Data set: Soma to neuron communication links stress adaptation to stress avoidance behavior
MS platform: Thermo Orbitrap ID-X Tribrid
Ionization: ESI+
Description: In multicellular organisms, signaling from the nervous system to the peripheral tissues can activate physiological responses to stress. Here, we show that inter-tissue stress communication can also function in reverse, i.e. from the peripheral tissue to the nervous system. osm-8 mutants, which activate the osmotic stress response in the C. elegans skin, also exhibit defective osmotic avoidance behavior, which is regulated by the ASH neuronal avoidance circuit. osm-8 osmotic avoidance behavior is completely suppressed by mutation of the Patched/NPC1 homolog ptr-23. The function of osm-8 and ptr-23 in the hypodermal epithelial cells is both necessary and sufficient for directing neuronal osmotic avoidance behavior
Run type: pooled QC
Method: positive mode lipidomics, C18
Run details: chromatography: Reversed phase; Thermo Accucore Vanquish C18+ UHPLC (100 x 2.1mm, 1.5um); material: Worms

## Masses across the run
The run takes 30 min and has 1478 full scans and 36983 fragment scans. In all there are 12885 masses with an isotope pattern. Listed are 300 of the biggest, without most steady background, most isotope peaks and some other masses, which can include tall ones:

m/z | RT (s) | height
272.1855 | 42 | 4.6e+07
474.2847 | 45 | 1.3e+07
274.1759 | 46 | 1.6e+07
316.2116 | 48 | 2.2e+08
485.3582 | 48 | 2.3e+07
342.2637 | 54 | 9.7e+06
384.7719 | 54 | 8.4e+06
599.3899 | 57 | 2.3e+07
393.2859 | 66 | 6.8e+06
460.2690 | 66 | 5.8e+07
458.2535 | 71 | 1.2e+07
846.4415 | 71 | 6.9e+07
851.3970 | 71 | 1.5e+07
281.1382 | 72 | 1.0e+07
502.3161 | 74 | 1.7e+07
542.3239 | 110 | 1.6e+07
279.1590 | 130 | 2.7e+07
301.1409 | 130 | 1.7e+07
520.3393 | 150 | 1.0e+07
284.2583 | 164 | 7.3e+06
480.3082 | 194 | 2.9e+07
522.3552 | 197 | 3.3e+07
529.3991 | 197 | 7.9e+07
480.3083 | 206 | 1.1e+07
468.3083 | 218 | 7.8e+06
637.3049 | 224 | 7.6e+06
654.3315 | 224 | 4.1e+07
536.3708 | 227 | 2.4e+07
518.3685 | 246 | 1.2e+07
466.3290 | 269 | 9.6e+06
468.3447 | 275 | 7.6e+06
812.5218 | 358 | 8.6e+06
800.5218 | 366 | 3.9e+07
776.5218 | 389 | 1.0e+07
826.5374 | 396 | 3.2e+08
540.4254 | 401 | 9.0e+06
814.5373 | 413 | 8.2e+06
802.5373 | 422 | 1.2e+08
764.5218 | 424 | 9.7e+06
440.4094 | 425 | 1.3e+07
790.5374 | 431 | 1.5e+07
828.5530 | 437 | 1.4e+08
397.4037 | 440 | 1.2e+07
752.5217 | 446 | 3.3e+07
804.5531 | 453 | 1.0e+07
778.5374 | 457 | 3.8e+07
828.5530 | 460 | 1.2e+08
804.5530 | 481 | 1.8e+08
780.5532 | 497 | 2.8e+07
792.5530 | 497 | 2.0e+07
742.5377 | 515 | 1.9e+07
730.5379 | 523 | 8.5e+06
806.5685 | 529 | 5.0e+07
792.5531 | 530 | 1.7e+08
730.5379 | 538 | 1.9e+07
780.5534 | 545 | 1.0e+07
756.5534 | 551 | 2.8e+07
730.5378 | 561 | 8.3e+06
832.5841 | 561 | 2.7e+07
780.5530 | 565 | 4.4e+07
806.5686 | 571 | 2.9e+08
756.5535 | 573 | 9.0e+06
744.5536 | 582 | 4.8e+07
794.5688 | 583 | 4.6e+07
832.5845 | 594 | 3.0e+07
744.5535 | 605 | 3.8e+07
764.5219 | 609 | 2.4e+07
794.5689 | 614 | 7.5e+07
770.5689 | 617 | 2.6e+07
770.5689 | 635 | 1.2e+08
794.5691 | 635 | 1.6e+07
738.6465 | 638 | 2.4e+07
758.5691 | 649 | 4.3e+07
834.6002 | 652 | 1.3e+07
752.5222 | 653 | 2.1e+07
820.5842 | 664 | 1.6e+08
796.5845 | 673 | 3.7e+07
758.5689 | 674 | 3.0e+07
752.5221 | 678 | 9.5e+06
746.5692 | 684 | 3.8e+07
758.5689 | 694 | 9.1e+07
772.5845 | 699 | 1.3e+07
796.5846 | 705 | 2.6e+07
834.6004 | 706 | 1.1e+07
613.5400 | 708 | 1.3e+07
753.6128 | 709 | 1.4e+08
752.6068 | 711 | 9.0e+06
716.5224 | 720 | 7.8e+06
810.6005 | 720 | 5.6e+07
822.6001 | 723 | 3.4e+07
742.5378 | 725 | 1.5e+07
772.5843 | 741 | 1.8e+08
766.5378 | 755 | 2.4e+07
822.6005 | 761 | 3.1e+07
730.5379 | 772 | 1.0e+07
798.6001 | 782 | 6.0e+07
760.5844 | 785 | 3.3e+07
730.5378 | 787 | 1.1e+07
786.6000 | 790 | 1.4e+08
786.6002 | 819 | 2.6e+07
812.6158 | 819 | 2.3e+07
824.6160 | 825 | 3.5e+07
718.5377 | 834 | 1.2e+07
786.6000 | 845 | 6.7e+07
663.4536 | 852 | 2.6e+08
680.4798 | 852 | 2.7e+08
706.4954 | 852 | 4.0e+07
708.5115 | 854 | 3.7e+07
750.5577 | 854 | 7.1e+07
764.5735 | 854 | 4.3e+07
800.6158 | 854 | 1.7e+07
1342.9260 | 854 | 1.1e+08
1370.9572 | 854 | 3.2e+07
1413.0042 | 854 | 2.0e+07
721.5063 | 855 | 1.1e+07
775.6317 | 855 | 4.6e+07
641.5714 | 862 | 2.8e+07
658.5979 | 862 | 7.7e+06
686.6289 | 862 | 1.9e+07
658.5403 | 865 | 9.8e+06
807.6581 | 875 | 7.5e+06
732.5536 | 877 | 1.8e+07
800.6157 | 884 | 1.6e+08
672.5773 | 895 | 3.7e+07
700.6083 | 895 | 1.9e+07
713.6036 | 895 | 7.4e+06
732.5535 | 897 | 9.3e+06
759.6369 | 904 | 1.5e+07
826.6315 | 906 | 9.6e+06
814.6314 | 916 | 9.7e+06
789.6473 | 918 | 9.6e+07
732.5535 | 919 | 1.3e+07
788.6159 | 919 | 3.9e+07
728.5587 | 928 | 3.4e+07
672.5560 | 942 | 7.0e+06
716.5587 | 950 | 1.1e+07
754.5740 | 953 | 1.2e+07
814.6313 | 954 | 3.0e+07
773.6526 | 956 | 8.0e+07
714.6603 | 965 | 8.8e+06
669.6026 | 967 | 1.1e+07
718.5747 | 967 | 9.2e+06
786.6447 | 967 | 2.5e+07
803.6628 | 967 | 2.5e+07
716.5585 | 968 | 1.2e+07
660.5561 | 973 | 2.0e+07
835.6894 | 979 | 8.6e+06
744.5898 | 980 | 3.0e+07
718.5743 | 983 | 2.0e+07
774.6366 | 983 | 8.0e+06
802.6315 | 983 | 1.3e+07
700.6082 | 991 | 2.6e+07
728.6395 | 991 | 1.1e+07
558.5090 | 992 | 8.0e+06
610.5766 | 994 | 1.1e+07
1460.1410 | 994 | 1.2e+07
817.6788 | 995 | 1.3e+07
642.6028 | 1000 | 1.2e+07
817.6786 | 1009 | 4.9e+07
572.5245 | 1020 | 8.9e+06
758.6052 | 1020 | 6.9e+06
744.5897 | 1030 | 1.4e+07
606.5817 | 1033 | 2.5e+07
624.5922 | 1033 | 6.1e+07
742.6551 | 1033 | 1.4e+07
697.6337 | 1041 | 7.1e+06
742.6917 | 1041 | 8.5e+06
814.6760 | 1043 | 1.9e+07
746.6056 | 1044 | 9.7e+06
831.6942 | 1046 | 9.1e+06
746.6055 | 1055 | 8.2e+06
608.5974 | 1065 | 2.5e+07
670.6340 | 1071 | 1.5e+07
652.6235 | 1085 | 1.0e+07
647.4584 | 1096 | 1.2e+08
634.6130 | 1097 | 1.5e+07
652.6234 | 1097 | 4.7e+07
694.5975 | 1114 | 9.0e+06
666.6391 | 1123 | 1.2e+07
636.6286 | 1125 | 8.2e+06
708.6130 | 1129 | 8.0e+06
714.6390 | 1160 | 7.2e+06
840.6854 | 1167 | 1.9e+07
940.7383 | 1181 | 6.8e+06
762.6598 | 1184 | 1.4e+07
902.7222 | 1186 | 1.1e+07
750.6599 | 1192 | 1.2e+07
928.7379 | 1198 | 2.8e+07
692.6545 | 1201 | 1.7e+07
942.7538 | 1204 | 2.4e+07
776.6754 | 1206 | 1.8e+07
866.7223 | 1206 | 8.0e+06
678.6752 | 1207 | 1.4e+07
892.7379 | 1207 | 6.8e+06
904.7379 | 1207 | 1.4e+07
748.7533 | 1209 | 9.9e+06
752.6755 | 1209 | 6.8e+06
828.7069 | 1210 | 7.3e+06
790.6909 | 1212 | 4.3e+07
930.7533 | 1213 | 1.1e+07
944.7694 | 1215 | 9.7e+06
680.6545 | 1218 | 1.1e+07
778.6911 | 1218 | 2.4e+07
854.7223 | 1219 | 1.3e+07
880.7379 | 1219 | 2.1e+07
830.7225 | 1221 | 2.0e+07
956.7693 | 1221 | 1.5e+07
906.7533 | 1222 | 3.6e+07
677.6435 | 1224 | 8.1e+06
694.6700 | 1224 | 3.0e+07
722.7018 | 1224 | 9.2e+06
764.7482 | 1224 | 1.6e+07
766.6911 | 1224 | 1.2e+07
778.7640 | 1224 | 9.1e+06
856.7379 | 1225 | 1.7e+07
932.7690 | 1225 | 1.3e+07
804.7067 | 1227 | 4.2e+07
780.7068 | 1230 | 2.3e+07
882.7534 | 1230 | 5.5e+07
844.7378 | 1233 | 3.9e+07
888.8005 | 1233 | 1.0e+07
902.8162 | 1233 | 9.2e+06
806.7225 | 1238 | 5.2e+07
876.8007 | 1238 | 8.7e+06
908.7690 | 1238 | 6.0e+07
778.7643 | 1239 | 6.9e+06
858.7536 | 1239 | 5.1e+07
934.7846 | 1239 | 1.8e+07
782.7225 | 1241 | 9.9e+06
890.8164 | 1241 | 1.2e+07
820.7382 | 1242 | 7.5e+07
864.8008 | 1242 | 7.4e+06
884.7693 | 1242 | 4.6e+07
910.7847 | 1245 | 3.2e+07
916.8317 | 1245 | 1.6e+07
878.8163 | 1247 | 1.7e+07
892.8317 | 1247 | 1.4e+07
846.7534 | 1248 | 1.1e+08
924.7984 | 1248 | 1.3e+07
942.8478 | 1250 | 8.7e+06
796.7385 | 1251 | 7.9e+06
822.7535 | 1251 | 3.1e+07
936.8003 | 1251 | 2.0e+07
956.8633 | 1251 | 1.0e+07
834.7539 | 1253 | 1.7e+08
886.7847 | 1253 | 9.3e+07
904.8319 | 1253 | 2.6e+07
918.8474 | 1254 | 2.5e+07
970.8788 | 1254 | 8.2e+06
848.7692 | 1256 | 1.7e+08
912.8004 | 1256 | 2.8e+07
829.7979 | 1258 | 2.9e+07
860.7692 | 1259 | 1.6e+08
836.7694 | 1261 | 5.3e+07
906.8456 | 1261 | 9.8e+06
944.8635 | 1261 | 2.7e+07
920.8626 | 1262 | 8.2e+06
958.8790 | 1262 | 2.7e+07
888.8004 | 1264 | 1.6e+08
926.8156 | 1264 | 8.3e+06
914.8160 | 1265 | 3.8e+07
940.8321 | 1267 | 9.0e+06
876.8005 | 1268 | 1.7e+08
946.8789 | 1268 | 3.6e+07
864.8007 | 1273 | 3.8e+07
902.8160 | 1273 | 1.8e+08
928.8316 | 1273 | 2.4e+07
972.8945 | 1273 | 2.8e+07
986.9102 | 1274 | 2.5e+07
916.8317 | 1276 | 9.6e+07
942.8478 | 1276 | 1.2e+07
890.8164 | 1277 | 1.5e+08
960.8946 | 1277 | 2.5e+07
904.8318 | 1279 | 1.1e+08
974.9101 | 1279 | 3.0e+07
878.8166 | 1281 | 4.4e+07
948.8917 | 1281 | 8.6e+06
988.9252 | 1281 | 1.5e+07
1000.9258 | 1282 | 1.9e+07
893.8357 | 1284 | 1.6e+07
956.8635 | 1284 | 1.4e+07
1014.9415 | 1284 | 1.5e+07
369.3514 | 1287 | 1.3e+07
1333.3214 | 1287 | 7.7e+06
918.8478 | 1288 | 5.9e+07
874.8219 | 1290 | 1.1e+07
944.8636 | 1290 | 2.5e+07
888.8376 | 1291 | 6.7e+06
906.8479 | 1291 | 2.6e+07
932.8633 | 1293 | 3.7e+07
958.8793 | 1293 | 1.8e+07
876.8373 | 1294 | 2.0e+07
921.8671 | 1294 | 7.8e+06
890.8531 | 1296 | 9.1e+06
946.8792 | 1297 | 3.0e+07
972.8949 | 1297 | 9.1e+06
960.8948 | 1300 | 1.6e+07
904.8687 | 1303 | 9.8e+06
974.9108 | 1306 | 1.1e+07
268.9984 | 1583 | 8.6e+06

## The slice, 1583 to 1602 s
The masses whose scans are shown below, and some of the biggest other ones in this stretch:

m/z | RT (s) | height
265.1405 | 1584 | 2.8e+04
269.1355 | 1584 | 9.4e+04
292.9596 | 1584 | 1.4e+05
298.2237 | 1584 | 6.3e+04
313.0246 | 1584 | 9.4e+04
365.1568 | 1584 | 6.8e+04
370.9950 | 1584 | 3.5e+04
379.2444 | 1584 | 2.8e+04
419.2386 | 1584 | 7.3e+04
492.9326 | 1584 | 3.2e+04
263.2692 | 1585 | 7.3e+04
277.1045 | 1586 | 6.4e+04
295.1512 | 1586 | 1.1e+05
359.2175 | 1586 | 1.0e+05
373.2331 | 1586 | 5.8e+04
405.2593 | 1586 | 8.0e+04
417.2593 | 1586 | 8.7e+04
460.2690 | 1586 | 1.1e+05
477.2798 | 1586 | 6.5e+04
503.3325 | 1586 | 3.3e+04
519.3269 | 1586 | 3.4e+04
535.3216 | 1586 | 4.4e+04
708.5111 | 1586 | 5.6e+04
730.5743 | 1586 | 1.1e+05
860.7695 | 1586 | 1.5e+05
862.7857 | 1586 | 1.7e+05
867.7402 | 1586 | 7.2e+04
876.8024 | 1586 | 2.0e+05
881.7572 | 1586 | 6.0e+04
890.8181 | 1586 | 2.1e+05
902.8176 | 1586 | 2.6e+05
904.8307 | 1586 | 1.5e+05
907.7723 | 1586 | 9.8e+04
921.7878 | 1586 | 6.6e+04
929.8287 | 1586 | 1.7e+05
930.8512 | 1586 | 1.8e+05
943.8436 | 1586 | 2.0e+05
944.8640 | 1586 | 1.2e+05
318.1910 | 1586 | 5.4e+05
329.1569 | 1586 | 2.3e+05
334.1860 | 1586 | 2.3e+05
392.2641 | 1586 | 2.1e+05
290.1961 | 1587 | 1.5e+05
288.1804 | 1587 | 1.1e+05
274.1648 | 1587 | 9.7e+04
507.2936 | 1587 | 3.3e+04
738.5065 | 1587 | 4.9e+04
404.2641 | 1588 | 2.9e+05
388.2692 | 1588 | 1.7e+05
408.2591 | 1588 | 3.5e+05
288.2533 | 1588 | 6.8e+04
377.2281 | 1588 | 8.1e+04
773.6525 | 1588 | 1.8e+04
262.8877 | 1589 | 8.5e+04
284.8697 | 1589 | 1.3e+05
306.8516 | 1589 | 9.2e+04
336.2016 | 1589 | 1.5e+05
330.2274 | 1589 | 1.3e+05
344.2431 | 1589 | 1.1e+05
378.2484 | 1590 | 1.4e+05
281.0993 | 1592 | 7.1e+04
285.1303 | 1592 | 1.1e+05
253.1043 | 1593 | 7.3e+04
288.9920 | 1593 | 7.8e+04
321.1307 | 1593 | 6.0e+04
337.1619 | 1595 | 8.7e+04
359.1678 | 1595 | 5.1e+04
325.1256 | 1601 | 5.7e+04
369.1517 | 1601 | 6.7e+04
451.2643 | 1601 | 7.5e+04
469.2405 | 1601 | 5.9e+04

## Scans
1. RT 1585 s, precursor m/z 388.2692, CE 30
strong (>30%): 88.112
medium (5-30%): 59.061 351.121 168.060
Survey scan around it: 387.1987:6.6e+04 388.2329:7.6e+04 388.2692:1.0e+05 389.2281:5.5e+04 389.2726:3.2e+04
Tentative composition C20H38NO6+. This ion alone may not settle the call. The spectrum may be mixed.
Peak formulas, by exact mass: 88.112 C5H14N+

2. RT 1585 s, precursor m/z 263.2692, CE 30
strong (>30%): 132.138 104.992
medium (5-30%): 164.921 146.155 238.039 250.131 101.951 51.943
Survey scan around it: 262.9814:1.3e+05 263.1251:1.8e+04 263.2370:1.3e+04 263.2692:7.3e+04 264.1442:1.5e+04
Tentative composition C14H35N2O2+. A better scan would help confirm this. The spectrum may be mixed.
Peak formulas, by exact mass: 132.138 C7H18NO+ (loss of C7H17NO); 146.155 C8H20NO+ (loss of C6H15NO)

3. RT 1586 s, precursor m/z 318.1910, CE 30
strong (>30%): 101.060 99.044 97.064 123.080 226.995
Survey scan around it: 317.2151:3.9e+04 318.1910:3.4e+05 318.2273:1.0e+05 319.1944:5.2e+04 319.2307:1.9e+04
Tentative composition C15H28NO6+.
Peak formulas, by exact mass: 97.064 C6H9O+; 99.044 C5H7O2+; 101.060 C5H9O2+; 123.080 C8H11O+ (loss of C7H17NO5)

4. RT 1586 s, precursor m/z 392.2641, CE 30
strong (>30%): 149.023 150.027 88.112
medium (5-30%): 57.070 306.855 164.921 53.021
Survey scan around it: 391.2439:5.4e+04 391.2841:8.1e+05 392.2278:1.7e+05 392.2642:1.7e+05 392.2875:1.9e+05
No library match. Formula: undetermined. By mass alone: 88.112 C5H14N+, 57.070 C4H9+. The spectrum may be mixed.

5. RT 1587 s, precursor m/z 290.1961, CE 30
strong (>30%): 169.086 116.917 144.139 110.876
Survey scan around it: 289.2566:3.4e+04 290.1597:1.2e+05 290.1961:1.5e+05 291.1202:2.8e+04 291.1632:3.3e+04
Tentative composition C14H28NO5+. This ion alone may not settle the call. Much of the strong signal is not assigned to this ion.

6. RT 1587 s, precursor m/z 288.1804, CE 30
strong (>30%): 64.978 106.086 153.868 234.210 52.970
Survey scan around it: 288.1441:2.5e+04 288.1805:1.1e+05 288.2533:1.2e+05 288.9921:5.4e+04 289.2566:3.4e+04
Tentative composition C14H26NO5+. A better scan would help confirm this. Much of the strong signal is not assigned to this ion. The spectrum may be mixed.

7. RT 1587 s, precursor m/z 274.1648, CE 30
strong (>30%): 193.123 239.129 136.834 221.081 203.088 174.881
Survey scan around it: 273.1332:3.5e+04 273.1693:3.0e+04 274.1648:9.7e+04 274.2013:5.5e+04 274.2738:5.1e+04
Tentative composition C13H24NO5+. A better scan would help confirm this. The spectrum may be mixed.

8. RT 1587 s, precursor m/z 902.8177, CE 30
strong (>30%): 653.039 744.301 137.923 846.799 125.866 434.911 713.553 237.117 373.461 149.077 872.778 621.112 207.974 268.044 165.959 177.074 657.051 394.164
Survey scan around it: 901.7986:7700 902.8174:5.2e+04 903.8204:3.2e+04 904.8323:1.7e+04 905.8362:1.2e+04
Tentative composition C57H108NO6+. Much of the strong signal is not assigned to this ion.

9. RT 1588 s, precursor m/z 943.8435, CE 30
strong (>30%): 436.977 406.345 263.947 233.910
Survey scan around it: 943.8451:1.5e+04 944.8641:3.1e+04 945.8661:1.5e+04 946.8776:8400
Tentative composition C59H111N2O6+. This ion alone may not settle the call. Much of the strong signal is not assigned to this ion.

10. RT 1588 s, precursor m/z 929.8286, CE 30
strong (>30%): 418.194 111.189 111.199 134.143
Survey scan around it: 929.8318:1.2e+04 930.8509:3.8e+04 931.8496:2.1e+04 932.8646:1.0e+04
Tentative composition C58H109N2O6+. This ion alone may not settle the call. Much of the strong signal is not assigned to this ion.

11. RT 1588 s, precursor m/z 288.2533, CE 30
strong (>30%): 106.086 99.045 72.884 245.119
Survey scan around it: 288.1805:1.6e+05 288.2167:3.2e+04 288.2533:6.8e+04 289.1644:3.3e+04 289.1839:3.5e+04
Composition C16H34NO3+; not identified further.
Peak formulas, by exact mass: 99.045 C5H7O2+; 106.086 C4H12NO2+ (loss of C12H22O)
Chance of each structure for C16H33NO3 [M+H]+: Lauryl diethanolamide, CCCCCCCCCCCC(=O)N(CCO)CCO: 0.26; none of these: 0.74

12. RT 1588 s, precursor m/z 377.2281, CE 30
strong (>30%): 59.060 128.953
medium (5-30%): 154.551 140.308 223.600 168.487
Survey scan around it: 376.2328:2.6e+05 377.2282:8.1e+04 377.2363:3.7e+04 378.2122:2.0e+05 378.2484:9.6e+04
Tentative composition C20H34NaO5+. This ion alone may not settle the call. Much of the strong signal is not assigned to this ion. The spectrum may be mixed.

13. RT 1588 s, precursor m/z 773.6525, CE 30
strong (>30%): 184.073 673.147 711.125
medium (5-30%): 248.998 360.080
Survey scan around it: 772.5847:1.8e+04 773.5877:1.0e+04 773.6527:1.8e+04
Level 3: SM 39:1;O2 | C44H89N2O6P | [M+H]+.
Peak formulas, by exact mass: 184.073 C5H15NO4P+

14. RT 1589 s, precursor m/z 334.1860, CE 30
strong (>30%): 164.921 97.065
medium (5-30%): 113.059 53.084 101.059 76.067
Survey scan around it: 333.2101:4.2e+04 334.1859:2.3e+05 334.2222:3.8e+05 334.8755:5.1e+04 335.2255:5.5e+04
Composition C15H28NO7+; not identified further. A better scan would help confirm this. Much of the strong signal is not assigned to this ion. The spectrum may be mixed.

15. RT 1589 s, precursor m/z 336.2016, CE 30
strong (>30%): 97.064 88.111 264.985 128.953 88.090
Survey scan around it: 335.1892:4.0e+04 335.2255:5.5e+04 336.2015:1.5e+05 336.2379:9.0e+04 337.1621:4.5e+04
Tentative composition C15H30NO7+. This ion alone may not settle the call.
Peak formulas, by exact mass: 88.111 C5H14N+; 97.064 C6H9O+

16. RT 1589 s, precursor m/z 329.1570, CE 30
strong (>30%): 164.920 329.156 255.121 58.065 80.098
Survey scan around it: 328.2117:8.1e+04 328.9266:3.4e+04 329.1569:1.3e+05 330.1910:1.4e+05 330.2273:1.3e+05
Tentative composition C14H26NaO7+. This ion alone may not settle the call. Much of the strong signal is not assigned to this ion.

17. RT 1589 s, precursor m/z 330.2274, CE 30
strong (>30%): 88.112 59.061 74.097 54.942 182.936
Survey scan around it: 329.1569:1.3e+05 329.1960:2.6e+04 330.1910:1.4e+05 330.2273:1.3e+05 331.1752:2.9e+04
Tentative composition C17H32NO5+. Much of the strong signal is not assigned to this ion. The spectrum may be mixed.

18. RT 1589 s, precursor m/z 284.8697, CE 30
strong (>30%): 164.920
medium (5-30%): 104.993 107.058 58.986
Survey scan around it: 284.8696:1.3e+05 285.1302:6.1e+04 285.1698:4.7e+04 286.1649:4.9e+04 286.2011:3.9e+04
Reads as inorganic or metal-containing ion. The spectrum may be mixed.

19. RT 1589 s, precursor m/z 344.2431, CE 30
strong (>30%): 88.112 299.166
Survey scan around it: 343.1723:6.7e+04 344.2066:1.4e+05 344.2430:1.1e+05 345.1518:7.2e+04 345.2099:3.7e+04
Composition C18H34NO5+; not identified further. A better scan would help confirm this. The spectrum may be mixed.
Peak formulas, by exact mass: 88.112 C5H14N+

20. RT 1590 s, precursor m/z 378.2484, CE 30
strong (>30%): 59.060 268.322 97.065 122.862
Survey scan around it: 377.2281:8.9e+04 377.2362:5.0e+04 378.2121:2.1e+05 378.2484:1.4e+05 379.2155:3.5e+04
Tentative composition C18H36NO7+. This ion alone may not settle the call. Much of the strong signal is not assigned to this ion. The spectrum may be mixed.

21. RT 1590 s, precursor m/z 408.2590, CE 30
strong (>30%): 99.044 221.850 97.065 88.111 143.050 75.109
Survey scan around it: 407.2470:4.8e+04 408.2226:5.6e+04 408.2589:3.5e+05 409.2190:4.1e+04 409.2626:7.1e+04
Tentative composition C19H38NO8+. A better scan would help confirm this.
Peak formulas, by exact mass: 97.065 C6H9O+; 99.044 C5H7O2+

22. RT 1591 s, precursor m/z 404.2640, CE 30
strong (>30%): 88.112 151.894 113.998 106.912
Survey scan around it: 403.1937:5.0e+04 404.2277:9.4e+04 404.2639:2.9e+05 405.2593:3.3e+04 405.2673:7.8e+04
Tentative composition C20H38NO7+. This ion alone may not settle the call. Much of the strong signal is not assigned to this ion.

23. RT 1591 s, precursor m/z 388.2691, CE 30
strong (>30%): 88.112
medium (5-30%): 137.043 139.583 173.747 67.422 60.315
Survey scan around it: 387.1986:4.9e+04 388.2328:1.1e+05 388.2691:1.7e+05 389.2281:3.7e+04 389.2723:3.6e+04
Tentative composition C20H38NO6+. A better scan would help confirm this. Much of the strong signal is not assigned to this ion. The spectrum may be mixed.

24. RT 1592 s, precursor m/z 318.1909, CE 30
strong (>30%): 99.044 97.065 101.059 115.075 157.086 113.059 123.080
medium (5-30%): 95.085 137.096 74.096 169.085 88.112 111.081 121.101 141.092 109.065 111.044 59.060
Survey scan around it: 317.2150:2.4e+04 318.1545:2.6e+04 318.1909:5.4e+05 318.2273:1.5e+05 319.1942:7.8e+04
Likely formula C15H24O6 ([M+NH4]+, ion C15H28NO6+).
Peak formulas, by exact mass: 95.085 C7H11+; 97.065 C6H9O+; 99.044 C5H7O2+; 101.059 C5H9O2+; 109.065 C7H9O+; 111.044 C6H7O2+; 111.081 C7H11O+; 113.059 C6H9O2+; 115.075 C6H11O2+; 121.101 C9H13+ (loss of C6H15NO6); 123.080 C8H11O+ (loss of C7H17NO5); 137.096 C9H13O+ (loss of C6H15NO5); 141.092 C8H13O2+ (loss of C7H15NO4); 157.086 C8H13O3+ (loss of C7H15NO3); 169.085 C9H13O3+ (loss of C6H15NO3)

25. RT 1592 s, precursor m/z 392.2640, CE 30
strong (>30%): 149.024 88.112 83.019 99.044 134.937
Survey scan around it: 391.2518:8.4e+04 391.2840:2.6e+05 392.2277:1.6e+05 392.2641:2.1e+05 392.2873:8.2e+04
Tentative composition C19H38NO7+. This ion alone may not settle the call. The spectrum may be mixed.
Peak formulas, by exact mass: 88.112 C5H14N+; 99.044 C5H7O2+; 149.024 C8H5O3+

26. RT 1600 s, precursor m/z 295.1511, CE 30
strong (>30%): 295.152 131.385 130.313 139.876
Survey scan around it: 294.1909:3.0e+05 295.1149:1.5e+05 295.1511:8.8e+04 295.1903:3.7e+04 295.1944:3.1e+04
Tentative composition C14H24NaO5+. This ion alone may not settle the call. The spectrum may be mixed.

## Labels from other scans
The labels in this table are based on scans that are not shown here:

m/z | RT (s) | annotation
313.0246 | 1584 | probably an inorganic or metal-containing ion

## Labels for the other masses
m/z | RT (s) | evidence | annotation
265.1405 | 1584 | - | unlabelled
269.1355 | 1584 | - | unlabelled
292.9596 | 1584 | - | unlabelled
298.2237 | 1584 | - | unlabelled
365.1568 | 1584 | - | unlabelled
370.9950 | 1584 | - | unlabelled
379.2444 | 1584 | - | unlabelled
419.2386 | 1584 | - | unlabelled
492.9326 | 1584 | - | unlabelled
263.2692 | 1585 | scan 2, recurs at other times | tentatively C14H35N2O2+ (the spectrum may be mixed) (perhaps background, or a peak's tail)
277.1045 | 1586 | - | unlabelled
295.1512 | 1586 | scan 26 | tentatively C14H24NaO5+ (the spectrum may be mixed)
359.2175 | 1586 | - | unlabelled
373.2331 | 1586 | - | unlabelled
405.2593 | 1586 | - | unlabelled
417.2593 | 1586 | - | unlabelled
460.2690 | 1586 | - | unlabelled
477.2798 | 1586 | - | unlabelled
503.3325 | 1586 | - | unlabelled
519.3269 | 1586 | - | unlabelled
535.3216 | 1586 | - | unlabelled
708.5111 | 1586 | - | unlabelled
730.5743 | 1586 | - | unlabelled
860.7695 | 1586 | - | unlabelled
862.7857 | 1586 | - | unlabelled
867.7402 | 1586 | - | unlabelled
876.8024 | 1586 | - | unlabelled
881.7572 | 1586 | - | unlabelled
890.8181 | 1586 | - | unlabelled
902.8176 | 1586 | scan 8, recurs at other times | tentatively C57H108NO6+ (the spectrum may be mixed) (perhaps background, or a peak's tail)
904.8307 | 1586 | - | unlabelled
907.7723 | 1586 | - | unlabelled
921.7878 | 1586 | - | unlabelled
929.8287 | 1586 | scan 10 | tentatively C58H109N2O6+ (the spectrum may be mixed)
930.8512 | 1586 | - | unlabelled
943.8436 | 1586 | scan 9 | tentatively C59H111N2O6+ (the spectrum may be mixed)
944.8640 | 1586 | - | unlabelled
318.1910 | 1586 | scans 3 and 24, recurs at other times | probably C15H24O6 [M+NH4]+ (perhaps background, or a peak's tail)
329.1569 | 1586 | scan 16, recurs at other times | tentatively C14H26NaO7+ (the spectrum may be mixed) (perhaps background, or a peak's tail)
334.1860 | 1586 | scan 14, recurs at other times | probably C15H28NO7+ (the spectrum may be mixed) (perhaps background, or a peak's tail)
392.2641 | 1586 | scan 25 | tentatively C19H38NO7+ (the spectrum may be mixed)
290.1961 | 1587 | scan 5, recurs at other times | tentatively C14H28NO5+ (the spectrum may be mixed) (perhaps background, or a peak's tail)
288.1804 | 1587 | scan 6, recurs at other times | tentatively C14H26NO5+ (the spectrum may be mixed) (perhaps background, or a peak's tail)
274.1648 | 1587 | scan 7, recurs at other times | tentatively C13H24NO5+ (the spectrum may be mixed) (perhaps background, or a peak's tail)
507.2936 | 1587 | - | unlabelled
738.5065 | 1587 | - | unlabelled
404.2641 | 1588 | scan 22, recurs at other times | tentatively C20H38NO7+ (the spectrum may be mixed) (perhaps background, or a peak's tail)
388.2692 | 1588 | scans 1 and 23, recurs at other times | tentatively C20H38NO6+ (the spectrum may be mixed) (perhaps background, or a peak's tail)
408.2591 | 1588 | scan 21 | tentatively C19H38NO8+
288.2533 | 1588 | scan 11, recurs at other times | C16H34NO3+ (perhaps background, or a peak's tail)
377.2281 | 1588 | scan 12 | tentatively C20H34NaO5+ (the spectrum may be mixed)
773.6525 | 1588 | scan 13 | SM 39:1;O2, C44H89N2O6P [M+H]+
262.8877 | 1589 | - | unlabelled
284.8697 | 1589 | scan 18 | probably an inorganic or metal-containing ion
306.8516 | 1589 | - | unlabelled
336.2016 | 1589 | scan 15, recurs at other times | tentatively C15H30NO7+ (perhaps background, or a peak's tail)
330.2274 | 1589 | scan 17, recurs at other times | tentatively C17H32NO5+ (the spectrum may be mixed) (perhaps background, or a peak's tail)
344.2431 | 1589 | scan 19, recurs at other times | probably C18H34NO5+ (the spectrum may be mixed) (perhaps background, or a peak's tail)
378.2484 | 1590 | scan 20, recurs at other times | tentatively C18H36NO7+ (the spectrum may be mixed) (perhaps background, or a peak's tail)
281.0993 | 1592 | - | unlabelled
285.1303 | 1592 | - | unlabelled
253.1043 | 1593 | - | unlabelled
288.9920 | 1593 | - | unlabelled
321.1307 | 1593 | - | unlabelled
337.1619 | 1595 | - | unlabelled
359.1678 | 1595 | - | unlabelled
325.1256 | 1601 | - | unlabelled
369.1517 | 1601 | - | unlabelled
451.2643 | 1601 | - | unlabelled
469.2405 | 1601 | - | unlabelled